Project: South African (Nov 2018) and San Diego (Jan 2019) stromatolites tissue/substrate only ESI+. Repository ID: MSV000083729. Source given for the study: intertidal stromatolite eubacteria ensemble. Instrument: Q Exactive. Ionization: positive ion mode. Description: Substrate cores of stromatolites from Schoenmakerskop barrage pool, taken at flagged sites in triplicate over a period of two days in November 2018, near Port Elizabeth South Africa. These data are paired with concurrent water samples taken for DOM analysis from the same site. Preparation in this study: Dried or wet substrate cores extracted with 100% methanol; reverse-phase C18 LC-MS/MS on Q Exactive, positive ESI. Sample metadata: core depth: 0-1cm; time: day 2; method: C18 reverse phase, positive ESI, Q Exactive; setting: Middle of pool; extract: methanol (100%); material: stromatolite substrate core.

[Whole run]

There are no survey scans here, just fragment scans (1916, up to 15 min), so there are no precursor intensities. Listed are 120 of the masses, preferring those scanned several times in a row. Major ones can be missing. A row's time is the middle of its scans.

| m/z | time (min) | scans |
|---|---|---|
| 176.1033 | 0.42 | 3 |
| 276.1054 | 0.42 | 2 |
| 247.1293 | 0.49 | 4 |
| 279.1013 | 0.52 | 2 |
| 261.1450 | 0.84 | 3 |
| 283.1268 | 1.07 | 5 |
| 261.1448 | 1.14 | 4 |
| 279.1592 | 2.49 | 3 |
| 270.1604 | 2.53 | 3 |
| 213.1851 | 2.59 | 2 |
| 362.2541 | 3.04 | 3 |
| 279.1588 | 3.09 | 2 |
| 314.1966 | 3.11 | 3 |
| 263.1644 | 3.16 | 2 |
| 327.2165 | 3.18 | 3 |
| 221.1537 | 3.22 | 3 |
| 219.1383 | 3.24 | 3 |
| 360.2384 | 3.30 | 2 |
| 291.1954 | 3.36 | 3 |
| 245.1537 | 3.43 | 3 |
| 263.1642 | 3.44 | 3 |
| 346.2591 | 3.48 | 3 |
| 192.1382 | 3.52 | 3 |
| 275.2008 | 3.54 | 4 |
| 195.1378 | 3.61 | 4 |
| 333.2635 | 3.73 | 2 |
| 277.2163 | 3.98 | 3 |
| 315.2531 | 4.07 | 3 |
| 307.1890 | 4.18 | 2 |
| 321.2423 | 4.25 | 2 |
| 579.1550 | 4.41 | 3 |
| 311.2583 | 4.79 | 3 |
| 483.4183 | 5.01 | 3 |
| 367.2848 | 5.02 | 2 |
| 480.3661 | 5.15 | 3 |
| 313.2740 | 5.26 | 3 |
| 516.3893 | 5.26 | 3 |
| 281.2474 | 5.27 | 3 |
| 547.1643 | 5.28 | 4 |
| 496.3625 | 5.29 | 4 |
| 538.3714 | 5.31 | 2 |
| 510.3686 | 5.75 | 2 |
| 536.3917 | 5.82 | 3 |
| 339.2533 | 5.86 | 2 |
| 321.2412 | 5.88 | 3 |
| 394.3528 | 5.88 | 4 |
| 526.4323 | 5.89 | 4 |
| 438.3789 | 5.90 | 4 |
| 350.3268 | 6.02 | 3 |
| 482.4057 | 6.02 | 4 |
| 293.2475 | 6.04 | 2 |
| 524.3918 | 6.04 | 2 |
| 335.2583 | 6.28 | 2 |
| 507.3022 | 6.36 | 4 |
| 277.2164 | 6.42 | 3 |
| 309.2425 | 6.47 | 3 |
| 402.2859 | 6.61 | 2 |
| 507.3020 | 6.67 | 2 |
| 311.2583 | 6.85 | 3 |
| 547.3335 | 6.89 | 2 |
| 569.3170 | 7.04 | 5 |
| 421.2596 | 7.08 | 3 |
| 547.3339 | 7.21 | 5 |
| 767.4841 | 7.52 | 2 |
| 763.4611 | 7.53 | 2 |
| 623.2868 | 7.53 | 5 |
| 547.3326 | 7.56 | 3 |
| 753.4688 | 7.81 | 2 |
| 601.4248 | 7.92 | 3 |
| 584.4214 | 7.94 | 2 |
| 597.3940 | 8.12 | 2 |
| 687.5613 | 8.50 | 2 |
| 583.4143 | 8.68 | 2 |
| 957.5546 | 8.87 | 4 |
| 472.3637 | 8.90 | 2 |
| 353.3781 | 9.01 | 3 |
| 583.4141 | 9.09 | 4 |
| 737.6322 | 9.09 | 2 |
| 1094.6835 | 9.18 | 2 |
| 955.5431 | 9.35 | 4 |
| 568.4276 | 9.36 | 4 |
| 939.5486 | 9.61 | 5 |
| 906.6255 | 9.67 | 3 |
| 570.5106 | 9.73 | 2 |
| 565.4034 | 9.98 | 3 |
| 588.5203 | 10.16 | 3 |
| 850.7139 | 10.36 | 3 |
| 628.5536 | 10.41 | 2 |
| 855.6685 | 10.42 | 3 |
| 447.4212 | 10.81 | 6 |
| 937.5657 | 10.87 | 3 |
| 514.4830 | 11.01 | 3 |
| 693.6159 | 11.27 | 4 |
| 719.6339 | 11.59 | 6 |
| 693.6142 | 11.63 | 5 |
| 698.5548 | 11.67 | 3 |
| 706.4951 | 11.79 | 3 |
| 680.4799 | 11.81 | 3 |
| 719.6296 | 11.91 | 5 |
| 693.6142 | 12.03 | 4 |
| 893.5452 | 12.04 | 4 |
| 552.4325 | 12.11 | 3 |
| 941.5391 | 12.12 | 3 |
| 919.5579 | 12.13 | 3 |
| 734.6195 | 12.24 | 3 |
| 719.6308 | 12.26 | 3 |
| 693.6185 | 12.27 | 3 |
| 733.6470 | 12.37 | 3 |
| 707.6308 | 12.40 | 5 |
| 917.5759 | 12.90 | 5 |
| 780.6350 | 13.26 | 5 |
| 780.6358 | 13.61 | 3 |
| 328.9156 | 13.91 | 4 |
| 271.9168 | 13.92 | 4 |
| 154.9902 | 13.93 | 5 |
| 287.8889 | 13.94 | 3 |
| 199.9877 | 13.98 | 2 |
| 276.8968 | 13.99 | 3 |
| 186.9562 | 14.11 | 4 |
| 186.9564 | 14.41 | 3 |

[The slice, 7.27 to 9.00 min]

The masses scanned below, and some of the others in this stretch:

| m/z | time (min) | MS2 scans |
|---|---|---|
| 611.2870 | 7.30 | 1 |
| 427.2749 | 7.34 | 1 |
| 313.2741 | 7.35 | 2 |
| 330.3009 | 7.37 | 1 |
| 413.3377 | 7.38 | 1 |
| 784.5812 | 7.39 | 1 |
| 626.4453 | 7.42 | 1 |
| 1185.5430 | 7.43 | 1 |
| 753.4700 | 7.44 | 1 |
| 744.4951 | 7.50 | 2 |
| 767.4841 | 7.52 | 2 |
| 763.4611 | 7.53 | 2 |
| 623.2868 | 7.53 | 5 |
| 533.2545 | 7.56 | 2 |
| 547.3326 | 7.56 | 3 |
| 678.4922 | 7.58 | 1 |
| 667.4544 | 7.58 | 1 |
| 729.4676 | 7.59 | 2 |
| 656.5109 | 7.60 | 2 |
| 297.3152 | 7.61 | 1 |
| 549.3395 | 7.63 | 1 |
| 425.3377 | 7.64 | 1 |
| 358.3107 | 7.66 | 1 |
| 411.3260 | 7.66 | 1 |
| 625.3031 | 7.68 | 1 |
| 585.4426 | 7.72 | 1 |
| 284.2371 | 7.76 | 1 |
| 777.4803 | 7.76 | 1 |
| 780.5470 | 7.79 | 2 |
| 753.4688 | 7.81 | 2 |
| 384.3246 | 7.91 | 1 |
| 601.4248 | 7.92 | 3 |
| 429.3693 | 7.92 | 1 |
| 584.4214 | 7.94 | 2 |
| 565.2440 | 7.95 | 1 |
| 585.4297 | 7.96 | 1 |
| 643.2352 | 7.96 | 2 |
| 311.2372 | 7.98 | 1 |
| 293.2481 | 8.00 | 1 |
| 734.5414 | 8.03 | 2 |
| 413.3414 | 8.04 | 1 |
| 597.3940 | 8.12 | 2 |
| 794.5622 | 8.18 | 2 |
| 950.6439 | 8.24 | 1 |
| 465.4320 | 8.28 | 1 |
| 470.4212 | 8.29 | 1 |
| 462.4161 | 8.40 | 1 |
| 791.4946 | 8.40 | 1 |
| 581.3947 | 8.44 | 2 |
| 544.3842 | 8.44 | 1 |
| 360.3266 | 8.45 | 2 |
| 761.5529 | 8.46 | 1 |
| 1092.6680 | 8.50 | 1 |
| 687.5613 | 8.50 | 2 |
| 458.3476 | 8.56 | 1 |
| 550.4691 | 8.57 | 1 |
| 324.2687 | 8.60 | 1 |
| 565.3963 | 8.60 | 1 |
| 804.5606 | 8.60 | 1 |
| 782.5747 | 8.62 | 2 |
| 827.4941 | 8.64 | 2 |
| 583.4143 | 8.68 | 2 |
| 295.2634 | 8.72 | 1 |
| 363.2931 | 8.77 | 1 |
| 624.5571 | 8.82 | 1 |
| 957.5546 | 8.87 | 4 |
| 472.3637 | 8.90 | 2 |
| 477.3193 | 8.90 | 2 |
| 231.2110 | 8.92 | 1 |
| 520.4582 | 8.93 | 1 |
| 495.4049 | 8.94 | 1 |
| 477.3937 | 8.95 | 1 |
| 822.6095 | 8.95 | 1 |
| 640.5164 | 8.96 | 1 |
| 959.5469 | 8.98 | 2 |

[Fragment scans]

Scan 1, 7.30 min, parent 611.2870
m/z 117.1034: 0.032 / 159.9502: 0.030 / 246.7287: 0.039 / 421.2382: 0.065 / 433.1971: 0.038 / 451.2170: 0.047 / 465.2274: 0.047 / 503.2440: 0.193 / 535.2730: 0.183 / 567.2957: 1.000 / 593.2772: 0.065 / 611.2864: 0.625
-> C35H39N4O6+; most likely C35H38N4O6 as [M+H]+. No structure assigned.
Assigned peaks:
  m/z 451.2170 C33H27N2+
  m/z 567.2957 C34H39N4O4+ loss of CO2
  m/z 593.2772 C35H37N4O5+ loss of H2O
  m/z 611.2864 precursor
Possible structures for C35H38N4O6 [M+H]+ (probability):
  CCC1c2cc3[nH]c4c(c3C)C(=O)C(C(=O)O)c4c3nc(cc4[nH]c(cc(n2)C1C)c(C(C)=O)c4C)C(C)C3CCC(=O)OC: 0.19
  CCC1c2cc3[nH]c4c(c3C)C(=O)C(C(=O)OC)c4c3nc(cc4[nH]c(cc(n2)C1C)c(C(C)=O)c4C)C(C)C3CCC(=O)O: 0.04
  other: 0.77

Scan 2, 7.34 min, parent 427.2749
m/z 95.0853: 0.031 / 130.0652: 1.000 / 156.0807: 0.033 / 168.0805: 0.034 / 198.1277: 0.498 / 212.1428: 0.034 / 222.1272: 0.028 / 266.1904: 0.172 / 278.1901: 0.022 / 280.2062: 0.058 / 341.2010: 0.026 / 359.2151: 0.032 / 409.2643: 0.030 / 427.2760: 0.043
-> C29H35N2O+; most likely C29H34N2O as [M+H]+. No structure assigned. Likely class: Indoles and derivatives.
Assigned peaks:
  m/z 130.0652 C9H8N+
  m/z 198.1277 C14H16N+
  m/z 266.1904 C19H24N+
  m/z 280.2062 C20H26N+
  m/z 427.2760 precursor

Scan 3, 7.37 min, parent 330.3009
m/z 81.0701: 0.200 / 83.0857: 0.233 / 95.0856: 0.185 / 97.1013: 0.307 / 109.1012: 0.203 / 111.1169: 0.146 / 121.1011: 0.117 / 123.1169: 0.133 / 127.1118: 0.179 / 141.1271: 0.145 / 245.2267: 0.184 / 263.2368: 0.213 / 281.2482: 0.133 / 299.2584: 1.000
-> The ion is C19H40NO3+.
Assigned peaks:
  m/z 81.0701 C6H9+
  m/z 83.0857 C6H11+
  m/z 95.0856 C7H11+
  m/z 97.1013 C7H13+
  m/z 109.1012 C8H13+
  m/z 111.1169 C8H15+
  m/z 123.1169 C9H15+
  m/z 127.1118 C8H15O+
  m/z 141.1271 C9H17O+
  m/z 245.2267 C18H29+
  m/z 263.2368 C18H31O+
  m/z 281.2482 C18H33O2+
  m/z 299.2584 C18H35O3+ loss of CH5N

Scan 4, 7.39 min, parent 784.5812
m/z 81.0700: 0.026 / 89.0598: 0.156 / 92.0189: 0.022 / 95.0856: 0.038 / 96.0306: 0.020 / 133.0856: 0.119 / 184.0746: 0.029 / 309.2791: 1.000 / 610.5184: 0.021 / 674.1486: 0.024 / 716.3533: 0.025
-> C40H82NO13+; most likely C40H78O13 as [M+NH4]+. No structure assigned.
Assigned peaks:
  m/z 89.0598 C4H9O2+
  m/z 133.0856 C6H13O3+
  m/z 309.2791 C20H37O2+
Possible structures for C40H78O13 [M+NH4]+ (probability):
  CCCCCCCCC=CCCCCCCCC(=O)OCCOCCOCCOCCOCCOCCOCCOCCOCCOCCOCCO (in silico): 0.20
  other: 0.80

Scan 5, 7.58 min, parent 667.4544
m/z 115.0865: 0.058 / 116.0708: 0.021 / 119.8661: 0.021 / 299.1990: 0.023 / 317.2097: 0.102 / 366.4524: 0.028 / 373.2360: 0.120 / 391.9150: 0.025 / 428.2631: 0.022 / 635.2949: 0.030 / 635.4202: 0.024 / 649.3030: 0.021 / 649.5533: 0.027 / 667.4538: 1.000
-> Tentative composition C39H64NaO7+.

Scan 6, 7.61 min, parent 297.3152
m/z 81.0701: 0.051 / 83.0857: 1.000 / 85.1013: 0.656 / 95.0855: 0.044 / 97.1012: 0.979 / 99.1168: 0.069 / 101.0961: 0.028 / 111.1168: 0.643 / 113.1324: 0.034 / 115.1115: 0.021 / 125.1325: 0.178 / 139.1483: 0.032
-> The ion is C20H41O+.
Assigned peaks:
  m/z 81.0701 C6H9+
  m/z 83.0857 C6H11+
  m/z 85.1013 C6H13+
  m/z 95.0855 C7H11+
  m/z 97.1012 C7H13+
  m/z 99.1168 C7H15+
  m/z 111.1168 C8H15+
  m/z 125.1325 C9H17+

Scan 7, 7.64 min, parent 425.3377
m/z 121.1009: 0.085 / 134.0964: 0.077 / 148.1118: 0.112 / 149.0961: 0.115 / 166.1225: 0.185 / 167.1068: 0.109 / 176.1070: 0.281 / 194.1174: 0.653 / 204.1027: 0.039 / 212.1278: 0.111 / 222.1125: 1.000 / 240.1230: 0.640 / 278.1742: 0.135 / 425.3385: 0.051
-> C24H45N2O4+; most likely C24H41NO4 as [M+NH4]+. No structure assigned.
Assigned peaks:
  m/z 134.0964 C9H12N+
  m/z 148.1118 C10H14N+
  m/z 149.0961 C10H13O+
  m/z 166.1225 C10H16NO+
  m/z 167.1068 C10H15O2+
  m/z 176.1070 C11H14NO+
  m/z 194.1174 C11H16NO2+
  m/z 212.1278 C11H18NO3+
  m/z 222.1125 C12H16NO3+
  m/z 240.1230 C12H18NO4+
  m/z 425.3385 precursor

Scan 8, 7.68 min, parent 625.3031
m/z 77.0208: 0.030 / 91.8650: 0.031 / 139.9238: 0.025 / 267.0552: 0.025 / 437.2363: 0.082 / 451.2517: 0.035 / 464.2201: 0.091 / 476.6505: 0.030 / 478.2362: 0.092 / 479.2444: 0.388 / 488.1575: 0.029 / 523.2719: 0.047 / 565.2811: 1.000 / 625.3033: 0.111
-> C36H41N4O6+; most likely C36H40N4O6 as [M+H]+. No structure assigned.
Assigned peaks:
  m/z 479.2444 C30H31N4O2+
  m/z 565.2811 C34H37N4O4+ loss of C2H4O2
  m/z 625.3033 precursor

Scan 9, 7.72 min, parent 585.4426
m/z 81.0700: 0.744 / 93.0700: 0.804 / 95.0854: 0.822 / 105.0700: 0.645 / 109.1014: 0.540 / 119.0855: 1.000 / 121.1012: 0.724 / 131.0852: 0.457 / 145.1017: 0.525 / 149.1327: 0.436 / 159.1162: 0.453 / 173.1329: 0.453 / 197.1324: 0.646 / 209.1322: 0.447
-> Low-mass fragments fit 173.1329 C13H17+, 149.1327 C11H17+, 145.1017 C11H13+, 131.0852 C10H11+, 119.0855 C9H11+, 109.1014 C8H13+, 105.0700 C8H9+, 95.0854 C7H11+, 93.0700 C7H9+, 81.0700 C6H9+. Formula candidates: C39H57N2O2+ 0.17. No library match.

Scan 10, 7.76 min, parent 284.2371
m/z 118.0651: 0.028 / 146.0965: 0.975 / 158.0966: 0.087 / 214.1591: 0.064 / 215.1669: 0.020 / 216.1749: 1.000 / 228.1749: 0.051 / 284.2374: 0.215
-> The ion is C20H30N+.
Assigned peaks:
  m/z 146.0965 C10H12N+
  m/z 158.0966 C11H12N+
  m/z 214.1591 C15H20N+ loss of C5H10
  m/z 216.1749 C15H22N+ loss of C5H8
  m/z 228.1749 C16H22N+ loss of C4H8
  m/z 284.2374 precursor

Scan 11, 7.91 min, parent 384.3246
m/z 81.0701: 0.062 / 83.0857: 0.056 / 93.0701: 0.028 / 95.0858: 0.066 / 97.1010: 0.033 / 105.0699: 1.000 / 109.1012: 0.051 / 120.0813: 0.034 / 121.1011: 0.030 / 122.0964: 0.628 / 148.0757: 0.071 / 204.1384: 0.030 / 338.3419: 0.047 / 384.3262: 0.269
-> C26H42NO+; most likely C26H41NO as [M+H]+. No structure assigned.
Assigned peaks:
  m/z 81.0701 C6H9+
  m/z 83.0857 C6H11+
  m/z 95.0858 C7H11+
  m/z 105.0699 C8H9+
  m/z 109.1012 C8H13+
  m/z 122.0964 C8H12N+
  m/z 148.0757 C9H10NO+
  m/z 384.3262 precursor

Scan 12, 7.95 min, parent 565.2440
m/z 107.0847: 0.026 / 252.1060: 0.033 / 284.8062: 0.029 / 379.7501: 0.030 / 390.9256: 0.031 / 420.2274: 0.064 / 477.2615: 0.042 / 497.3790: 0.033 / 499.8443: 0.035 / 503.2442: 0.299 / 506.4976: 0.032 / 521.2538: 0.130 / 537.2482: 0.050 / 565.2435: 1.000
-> Losses from the precursor: CO to 537.2482, CO2 to 521.2538. No confident formula. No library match.

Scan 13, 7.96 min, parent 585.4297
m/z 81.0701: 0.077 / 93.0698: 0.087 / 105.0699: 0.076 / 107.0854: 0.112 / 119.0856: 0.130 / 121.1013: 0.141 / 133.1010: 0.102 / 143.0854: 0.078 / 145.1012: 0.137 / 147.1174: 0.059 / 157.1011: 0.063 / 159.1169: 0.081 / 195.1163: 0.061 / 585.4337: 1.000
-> C40H56O3, [M+H]+: Antheraxanthin or an isomer (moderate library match). C1C(O)CC(C)(C)C2(C=CC(C)=CC=CC(C)=CC=CC=C(C)C=CC=C(C)C=CC3=C(C)CC(O)CC3(C)C)OC12C.
Assigned peaks:
  m/z 93.0698 C7H9+
  m/z 105.0699 C8H9+
  m/z 107.0854 C8H11+
  m/z 119.0856 C9H11+
  m/z 133.1010 C10H13+
  m/z 143.0854 C11H11+
  m/z 145.1012 C11H13+
  m/z 147.1174 C11H15+
  m/z 157.1011 C12H13+
  m/z 159.1169 C12H15+
  m/z 195.1163 C15H15+
  m/z 585.4337 precursor

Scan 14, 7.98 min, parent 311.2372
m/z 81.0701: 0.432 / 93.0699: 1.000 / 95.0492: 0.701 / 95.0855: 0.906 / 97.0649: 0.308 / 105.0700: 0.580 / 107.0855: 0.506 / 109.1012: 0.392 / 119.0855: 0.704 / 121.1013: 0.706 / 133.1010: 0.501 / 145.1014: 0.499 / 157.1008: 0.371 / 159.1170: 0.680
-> The ion is C22H31O+.
Assigned peaks:
  m/z 81.0701 C6H9+
  m/z 93.0699 C7H9+
  m/z 95.0492 C6H7O+
  m/z 95.0855 C7H11+
  m/z 97.0649 C6H9O+
  m/z 105.0700 C8H9+
  m/z 107.0855 C8H11+
  m/z 109.1012 C8H13+
  m/z 119.0855 C9H11+
  m/z 133.1010 C10H13+
  m/z 145.1014 C11H13+
  m/z 157.1008 C12H13+
  m/z 159.1170 C12H15+

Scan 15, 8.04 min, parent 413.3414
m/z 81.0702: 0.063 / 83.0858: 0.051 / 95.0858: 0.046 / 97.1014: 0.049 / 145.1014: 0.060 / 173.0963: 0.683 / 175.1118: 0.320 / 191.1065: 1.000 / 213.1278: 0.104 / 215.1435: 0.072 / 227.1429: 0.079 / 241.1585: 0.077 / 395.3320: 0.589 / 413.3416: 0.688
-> C28H45O2+; most likely C28H44O2 as [M+H]+. No structure assigned.
Assigned peaks:
  m/z 81.0702 C6H9+
  m/z 83.0858 C6H11+
  m/z 95.0858 C7H11+
  m/z 97.1014 C7H13+
  m/z 145.1014 C11H13+
  m/z 173.0963 C12H13O+
  m/z 175.1118 C12H15O+
  m/z 191.1065 C12H15O2+
  m/z 213.1278 C15H17O+
  m/z 215.1435 C15H19O+
  m/z 227.1429 C16H19O+
  m/z 241.1585 C17H21O+
  m/z 395.3320 C28H43O+ loss of H2O
  m/z 413.3416 precursor
Possible structures for C28H44O2 [M+H]+ (probability):
  CC(C)C(C)CCC(C)C1CCC2C3=C(CCC21C)C1(C)CCC(O)CC1=CC3=O (in silico): 0.20
  other: 0.80

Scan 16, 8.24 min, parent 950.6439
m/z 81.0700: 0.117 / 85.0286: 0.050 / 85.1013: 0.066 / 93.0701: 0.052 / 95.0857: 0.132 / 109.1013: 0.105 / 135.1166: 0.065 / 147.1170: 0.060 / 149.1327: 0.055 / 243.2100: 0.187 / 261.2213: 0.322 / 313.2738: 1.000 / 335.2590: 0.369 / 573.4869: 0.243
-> Low-mass fragments fit 149.1327 C11H17+, 147.1170 C11H15+, 135.1166 C10H15+, 109.1013 C8H13+, 95.0857 C7H11+, 93.0701 C7H9+, 85.1013 C6H13+, 85.0286 C4H5O2+, 81.0700 C6H9+. No confident formula. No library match.

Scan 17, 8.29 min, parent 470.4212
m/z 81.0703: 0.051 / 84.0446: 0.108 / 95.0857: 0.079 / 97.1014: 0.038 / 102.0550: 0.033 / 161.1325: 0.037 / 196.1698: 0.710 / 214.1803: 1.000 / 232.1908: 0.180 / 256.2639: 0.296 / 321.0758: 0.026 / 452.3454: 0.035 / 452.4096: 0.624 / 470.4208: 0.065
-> C28H56NO4+; most likely C28H55NO4 as [M+H]+. No structure assigned.
Assigned peaks:
  m/z 81.0703 C6H9+
  m/z 84.0446 C4H6NO+
  m/z 95.0857 C7H11+
  m/z 196.1698 C12H22NO+
  m/z 214.1803 C12H24NO2+
  m/z 232.1908 C12H26NO3+
  m/z 256.2639 C16H34NO+
  m/z 452.4096 C28H54NO3+ loss of H2O
  m/z 470.4208 precursor

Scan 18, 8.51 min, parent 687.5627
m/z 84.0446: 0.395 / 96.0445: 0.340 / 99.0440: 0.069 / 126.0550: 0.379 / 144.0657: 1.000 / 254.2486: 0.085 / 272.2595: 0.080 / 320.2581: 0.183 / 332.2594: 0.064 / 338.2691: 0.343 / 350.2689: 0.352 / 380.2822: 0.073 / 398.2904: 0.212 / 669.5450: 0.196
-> Low-mass fragments fit 144.0657 C6H10NO3+, 126.0550 C6H8NO2+, 99.0440 C5H7O2+, 96.0445 C5H6NO+, 84.0446 C4H6NO+. Often a marker: 84.0446 (glutamate or glutamine fragment); isomers are possible. Formula candidates: C37H75N4O7+ 0.13. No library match.

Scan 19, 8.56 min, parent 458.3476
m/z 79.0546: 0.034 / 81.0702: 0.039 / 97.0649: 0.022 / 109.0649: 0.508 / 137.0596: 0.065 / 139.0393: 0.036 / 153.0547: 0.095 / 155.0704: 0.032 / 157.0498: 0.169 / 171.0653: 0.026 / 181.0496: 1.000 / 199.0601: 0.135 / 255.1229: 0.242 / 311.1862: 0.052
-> The ion is C25H48NO6+.
Assigned peaks:
  m/z 109.0649 C7H9O+
  m/z 137.0596 C8H9O2+
  m/z 153.0547 C8H9O3+
  m/z 157.0498 C7H9O4+
  m/z 181.0496 C9H9O4+
  m/z 199.0601 C9H11O5+

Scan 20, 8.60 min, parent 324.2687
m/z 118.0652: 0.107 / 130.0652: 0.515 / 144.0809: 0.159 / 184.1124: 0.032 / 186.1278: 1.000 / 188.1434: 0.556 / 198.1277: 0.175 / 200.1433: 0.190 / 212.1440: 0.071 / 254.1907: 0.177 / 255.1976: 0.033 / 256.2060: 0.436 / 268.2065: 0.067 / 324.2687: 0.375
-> The ion is C23H34N+.
Assigned peaks:
  m/z 118.0652 C8H8N+
  m/z 130.0652 C9H8N+
  m/z 144.0809 C10H10N+
  m/z 186.1278 C13H16N+
  m/z 188.1434 C13H18N+
  m/z 198.1277 C14H16N+
  m/z 200.1433 C14H18N+
  m/z 212.1440 C15H18N+
  m/z 254.1907 C18H24N+ loss of C5H10
  m/z 256.2060 C18H26N+ loss of C5H8
  m/z 268.2065 C19H26N+ loss of C4H8
  m/z 324.2687 precursor

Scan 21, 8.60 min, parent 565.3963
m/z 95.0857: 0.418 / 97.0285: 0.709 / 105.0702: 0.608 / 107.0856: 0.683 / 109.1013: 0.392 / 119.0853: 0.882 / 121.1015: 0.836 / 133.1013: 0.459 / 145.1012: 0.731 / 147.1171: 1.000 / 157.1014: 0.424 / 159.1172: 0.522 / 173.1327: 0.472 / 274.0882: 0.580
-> Low-mass fragments fit 173.1327 C13H17+, 159.1172 C12H15+, 157.1014 C12H13+, 147.1171 C11H15+, 145.1012 C11H13+, 133.1013 C10H13+, 119.0853 C9H11+, 109.1013 C8H13+, 107.0856 C8H11+, 105.0702 C8H9+, 97.0285 C5H5O2+, 95.0857 C7H11+. Formula candidates: C29H57O10+ 0.16. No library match.

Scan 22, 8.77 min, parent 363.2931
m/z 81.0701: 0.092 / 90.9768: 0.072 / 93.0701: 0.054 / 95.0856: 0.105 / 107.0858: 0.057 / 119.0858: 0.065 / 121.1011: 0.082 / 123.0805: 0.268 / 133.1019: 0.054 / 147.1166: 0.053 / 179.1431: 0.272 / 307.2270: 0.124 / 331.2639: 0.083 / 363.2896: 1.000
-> Low-mass fragments fit 147.1166 C11H15+, 133.1019 C10H13+, 123.0805 C8H11O+, 119.0858 C9H11+, 107.0858 C8H11+, 95.0856 C7H11+, 93.0701 C7H9+, 81.0701 C6H9+. No confident formula. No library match.

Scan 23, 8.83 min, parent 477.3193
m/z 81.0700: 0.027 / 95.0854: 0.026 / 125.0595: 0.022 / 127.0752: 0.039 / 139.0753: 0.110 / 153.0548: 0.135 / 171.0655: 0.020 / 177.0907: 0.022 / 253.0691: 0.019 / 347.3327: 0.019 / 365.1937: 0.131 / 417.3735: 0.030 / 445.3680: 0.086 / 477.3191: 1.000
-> C26H46NaO6+; most likely C26H46O6 as [M+Na]+. No structure assigned. A better scan would help confirm this.
Assigned peaks:
  m/z 81.0700 C6H9+
  m/z 95.0854 C7H11+
  m/z 125.0595 C7H9O2+
  m/z 127.0752 C7H11O2+
  m/z 139.0753 C8H11O2+
  m/z 153.0548 C8H9O3+
  m/z 171.0655 C8H11O4+
  m/z 177.0907 C11H13O2+
  m/z 253.0691 C10H14NaO6+
  m/z 365.1937 C18H30NaO6+
  m/z 477.3191 precursor

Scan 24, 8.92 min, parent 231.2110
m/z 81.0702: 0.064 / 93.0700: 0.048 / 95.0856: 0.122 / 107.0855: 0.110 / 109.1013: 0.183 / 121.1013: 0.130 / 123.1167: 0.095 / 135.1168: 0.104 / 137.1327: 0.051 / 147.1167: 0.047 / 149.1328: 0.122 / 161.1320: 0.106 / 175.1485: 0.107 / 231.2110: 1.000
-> The ion is C17H27+.
Assigned peaks:
  m/z 81.0702 C6H9+
  m/z 93.0700 C7H9+
  m/z 95.0856 C7H11+
  m/z 107.0855 C8H11+
  m/z 109.1013 C8H13+
  m/z 123.1167 C9H15+
  m/z 135.1168 C10H15+ loss of C7H12
  m/z 137.1327 C10H17+ loss of C7H10
  m/z 147.1167 C11H15+ loss of C6H12
  m/z 149.1328 C11H17+ loss of C6H10
  m/z 161.1320 C12H17+ loss of C5H10
  m/z 175.1485 C13H19+ loss of C4H8
  m/z 231.2110 precursor

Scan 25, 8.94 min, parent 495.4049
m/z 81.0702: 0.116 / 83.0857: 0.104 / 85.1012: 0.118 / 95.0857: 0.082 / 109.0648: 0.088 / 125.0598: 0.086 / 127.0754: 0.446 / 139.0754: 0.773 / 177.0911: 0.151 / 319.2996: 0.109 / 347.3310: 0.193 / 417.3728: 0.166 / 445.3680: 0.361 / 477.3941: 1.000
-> The ion is C30H55O5+.
Assigned peaks:
  m/z 81.0702 C6H9+
  m/z 83.0857 C6H11+
  m/z 85.1012 C6H13+
  m/z 95.0857 C7H11+
  m/z 109.0648 C7H9O+
  m/z 125.0598 C7H9O2+
  m/z 127.0754 C7H11O2+
  m/z 139.0754 C8H11O2+
  m/z 177.0911 C11H13O2+
  m/z 319.2996 C22H39O+
  m/z 347.3310 C24H43O+
  m/z 417.3728 C28H49O2+ loss of C2H6O3
  m/z 445.3680 C29H49O3+
  m/z 477.3941 C30H53O4+ loss of H2O

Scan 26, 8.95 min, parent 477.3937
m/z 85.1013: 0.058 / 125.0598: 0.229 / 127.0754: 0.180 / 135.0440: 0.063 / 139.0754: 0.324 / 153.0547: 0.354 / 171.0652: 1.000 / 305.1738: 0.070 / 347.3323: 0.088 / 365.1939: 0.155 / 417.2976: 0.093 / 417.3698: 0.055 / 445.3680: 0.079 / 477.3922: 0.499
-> C30H53O4+; most likely C30H52O4 as [M+H]+. No structure assigned.
Assigned peaks:
  m/z 85.1013 C6H13+
  m/z 125.0598 C7H9O2+
  m/z 127.0754 C7H11O2+
  m/z 135.0440 C8H7O2+
  m/z 139.0754 C8H11O2+
  m/z 153.0547 C8H9O3+
  m/z 171.0652 C8H11O4+
  m/z 347.3323 C24H43O+
  m/z 445.3680 C29H49O3+ loss of CH4O
  m/z 477.3922 precursor

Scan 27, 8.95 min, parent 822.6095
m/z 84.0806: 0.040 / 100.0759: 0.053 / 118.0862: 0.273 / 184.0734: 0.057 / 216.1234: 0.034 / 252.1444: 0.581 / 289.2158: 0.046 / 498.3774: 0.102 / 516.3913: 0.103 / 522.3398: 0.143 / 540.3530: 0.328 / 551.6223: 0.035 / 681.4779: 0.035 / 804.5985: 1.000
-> Losses from the precursor: H2O to 804.5985. Low-mass fragments fit 118.0862 C5H12NO2+, 100.0759 C5H10NO+. No confident formula. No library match.

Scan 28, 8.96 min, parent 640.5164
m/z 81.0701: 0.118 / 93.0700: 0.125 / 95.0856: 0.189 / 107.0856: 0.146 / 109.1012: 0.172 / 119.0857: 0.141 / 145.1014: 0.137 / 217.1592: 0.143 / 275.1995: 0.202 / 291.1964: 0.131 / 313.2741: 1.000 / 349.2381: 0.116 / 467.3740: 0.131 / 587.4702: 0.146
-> Tentative composition C37H70NO7+.
Assigned peaks:
  m/z 81.0701 C6H9+
  m/z 93.0700 C7H9+
  m/z 95.0856 C7H11+
  m/z 107.0856 C8H11+
  m/z 109.1012 C8H13+
  m/z 119.0857 C9H11+
  m/z 145.1014 C11H13+
  m/z 217.1592 C15H21O+
  m/z 275.1995 C18H27O2+
  m/z 291.1964 C18H27O3+
  m/z 313.2741 C19H37O3+
  m/z 349.2381 C21H33O4+
  m/z 467.3740 C28H51O5+

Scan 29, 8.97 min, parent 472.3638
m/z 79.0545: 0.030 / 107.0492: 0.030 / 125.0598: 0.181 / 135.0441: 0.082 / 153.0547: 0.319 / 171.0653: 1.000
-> Appears at about the same time as scan 23, and the two masses fit one molecule, C26H46O6, as [M+Na]+ there and [M+NH4]+ here. So this ion is probably C26H50NO6+.
Assigned peaks:
  m/z 125.0598 C7H9O2+
  m/z 135.0441 C8H7O2+
  m/z 153.0547 C8H9O3+
  m/z 171.0653 C8H11O4+

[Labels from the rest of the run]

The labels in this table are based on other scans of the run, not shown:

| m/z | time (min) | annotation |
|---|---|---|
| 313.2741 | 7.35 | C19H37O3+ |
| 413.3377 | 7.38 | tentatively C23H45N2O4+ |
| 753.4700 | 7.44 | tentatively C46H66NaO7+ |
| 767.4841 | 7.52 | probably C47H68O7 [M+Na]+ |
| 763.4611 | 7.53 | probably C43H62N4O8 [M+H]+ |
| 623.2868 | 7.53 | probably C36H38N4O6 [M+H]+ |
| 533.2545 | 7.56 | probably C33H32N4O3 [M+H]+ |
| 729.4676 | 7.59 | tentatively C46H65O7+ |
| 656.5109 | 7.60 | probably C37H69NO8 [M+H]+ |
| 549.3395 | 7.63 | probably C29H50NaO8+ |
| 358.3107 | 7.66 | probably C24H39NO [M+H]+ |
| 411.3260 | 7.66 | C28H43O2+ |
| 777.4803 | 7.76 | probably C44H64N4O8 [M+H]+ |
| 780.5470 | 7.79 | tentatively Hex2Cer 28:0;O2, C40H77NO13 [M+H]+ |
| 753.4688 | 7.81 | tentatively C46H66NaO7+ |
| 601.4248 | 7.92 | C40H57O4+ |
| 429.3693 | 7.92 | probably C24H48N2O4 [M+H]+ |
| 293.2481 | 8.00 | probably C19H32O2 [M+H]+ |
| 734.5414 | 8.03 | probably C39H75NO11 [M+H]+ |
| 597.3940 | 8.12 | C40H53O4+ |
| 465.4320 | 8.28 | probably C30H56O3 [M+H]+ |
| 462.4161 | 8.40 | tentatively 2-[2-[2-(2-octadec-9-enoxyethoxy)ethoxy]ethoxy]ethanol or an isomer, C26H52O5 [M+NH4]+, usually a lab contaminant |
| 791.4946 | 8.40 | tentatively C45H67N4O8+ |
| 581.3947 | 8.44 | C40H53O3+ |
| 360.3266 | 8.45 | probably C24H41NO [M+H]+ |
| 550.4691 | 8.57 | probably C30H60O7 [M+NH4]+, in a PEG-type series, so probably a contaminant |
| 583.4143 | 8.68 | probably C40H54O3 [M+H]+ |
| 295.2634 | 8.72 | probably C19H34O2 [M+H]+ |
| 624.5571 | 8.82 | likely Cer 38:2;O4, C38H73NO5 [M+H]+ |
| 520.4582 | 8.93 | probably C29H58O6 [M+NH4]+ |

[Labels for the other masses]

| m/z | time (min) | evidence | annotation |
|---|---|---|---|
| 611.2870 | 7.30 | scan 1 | probably C35H38N4O6 [M+H]+ |
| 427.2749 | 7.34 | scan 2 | probably C29H34N2O [M+H]+ |
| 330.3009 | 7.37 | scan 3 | C19H40NO3+ |
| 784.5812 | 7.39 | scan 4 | probably C40H78O13 [M+NH4]+ |
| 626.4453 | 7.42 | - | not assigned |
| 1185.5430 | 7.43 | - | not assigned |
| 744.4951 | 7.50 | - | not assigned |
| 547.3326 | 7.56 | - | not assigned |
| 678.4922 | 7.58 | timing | probably [M+Na]+ of the molecule that gives 656.5109 (C37H69NO8) |
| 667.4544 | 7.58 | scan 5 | tentatively C39H64NaO7+ |
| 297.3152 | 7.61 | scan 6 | C20H41O+ |
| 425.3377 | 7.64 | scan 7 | probably C24H41NO4 [M+NH4]+ |
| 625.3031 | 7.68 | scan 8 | probably C36H40N4O6 [M+H]+ |
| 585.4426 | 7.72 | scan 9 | not assigned |
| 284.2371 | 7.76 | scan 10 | C20H30N+ |
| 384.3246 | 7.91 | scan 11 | probably C26H41NO [M+H]+ |
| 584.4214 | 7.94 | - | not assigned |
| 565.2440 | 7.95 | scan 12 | not assigned |
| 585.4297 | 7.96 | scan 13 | tentatively Antheraxanthin or an isomer, C40H56O3 [M+H]+ |
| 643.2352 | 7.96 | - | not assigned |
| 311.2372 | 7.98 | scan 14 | C22H31O+ |
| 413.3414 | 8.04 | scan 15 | probably C28H44O2 [M+H]+ |
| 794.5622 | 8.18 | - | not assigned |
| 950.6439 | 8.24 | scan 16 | not assigned |
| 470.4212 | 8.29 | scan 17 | probably C28H55NO4 [M+H]+ |
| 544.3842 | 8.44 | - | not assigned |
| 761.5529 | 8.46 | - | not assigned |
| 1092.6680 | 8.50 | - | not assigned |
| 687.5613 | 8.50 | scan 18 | not assigned |
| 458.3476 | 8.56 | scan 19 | C25H48NO6+ |
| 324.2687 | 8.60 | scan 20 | C23H34N+ |
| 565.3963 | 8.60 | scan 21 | not assigned |
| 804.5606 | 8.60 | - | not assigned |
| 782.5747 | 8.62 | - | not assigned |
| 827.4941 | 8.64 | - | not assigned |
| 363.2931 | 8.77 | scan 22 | not assigned |
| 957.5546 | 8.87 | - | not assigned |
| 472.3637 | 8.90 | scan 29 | probably C26H46O6 [M+NH4]+ |
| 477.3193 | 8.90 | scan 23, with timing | probably [M+Na]+ of the molecule that gives 472.3637 (C26H46O6) |
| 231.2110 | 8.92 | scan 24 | C17H27+ |
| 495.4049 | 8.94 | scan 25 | C30H55O5+ |
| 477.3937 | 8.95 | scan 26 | probably C30H52O4 [M+H]+ |
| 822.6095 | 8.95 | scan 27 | not assigned |
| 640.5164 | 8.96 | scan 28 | tentatively C37H70NO7+ |
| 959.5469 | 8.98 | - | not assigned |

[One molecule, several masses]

- At 7.60 min, 2 masses probably come from one molecule, C37H69NO8: 656.5109 [M+H]+ and 678.4922 [M+Na]+.
- At 8.90 min, 2 masses probably come from one molecule, C26H46O6: 472.3637 [M+NH4]+ and 477.3193 [M+Na]+.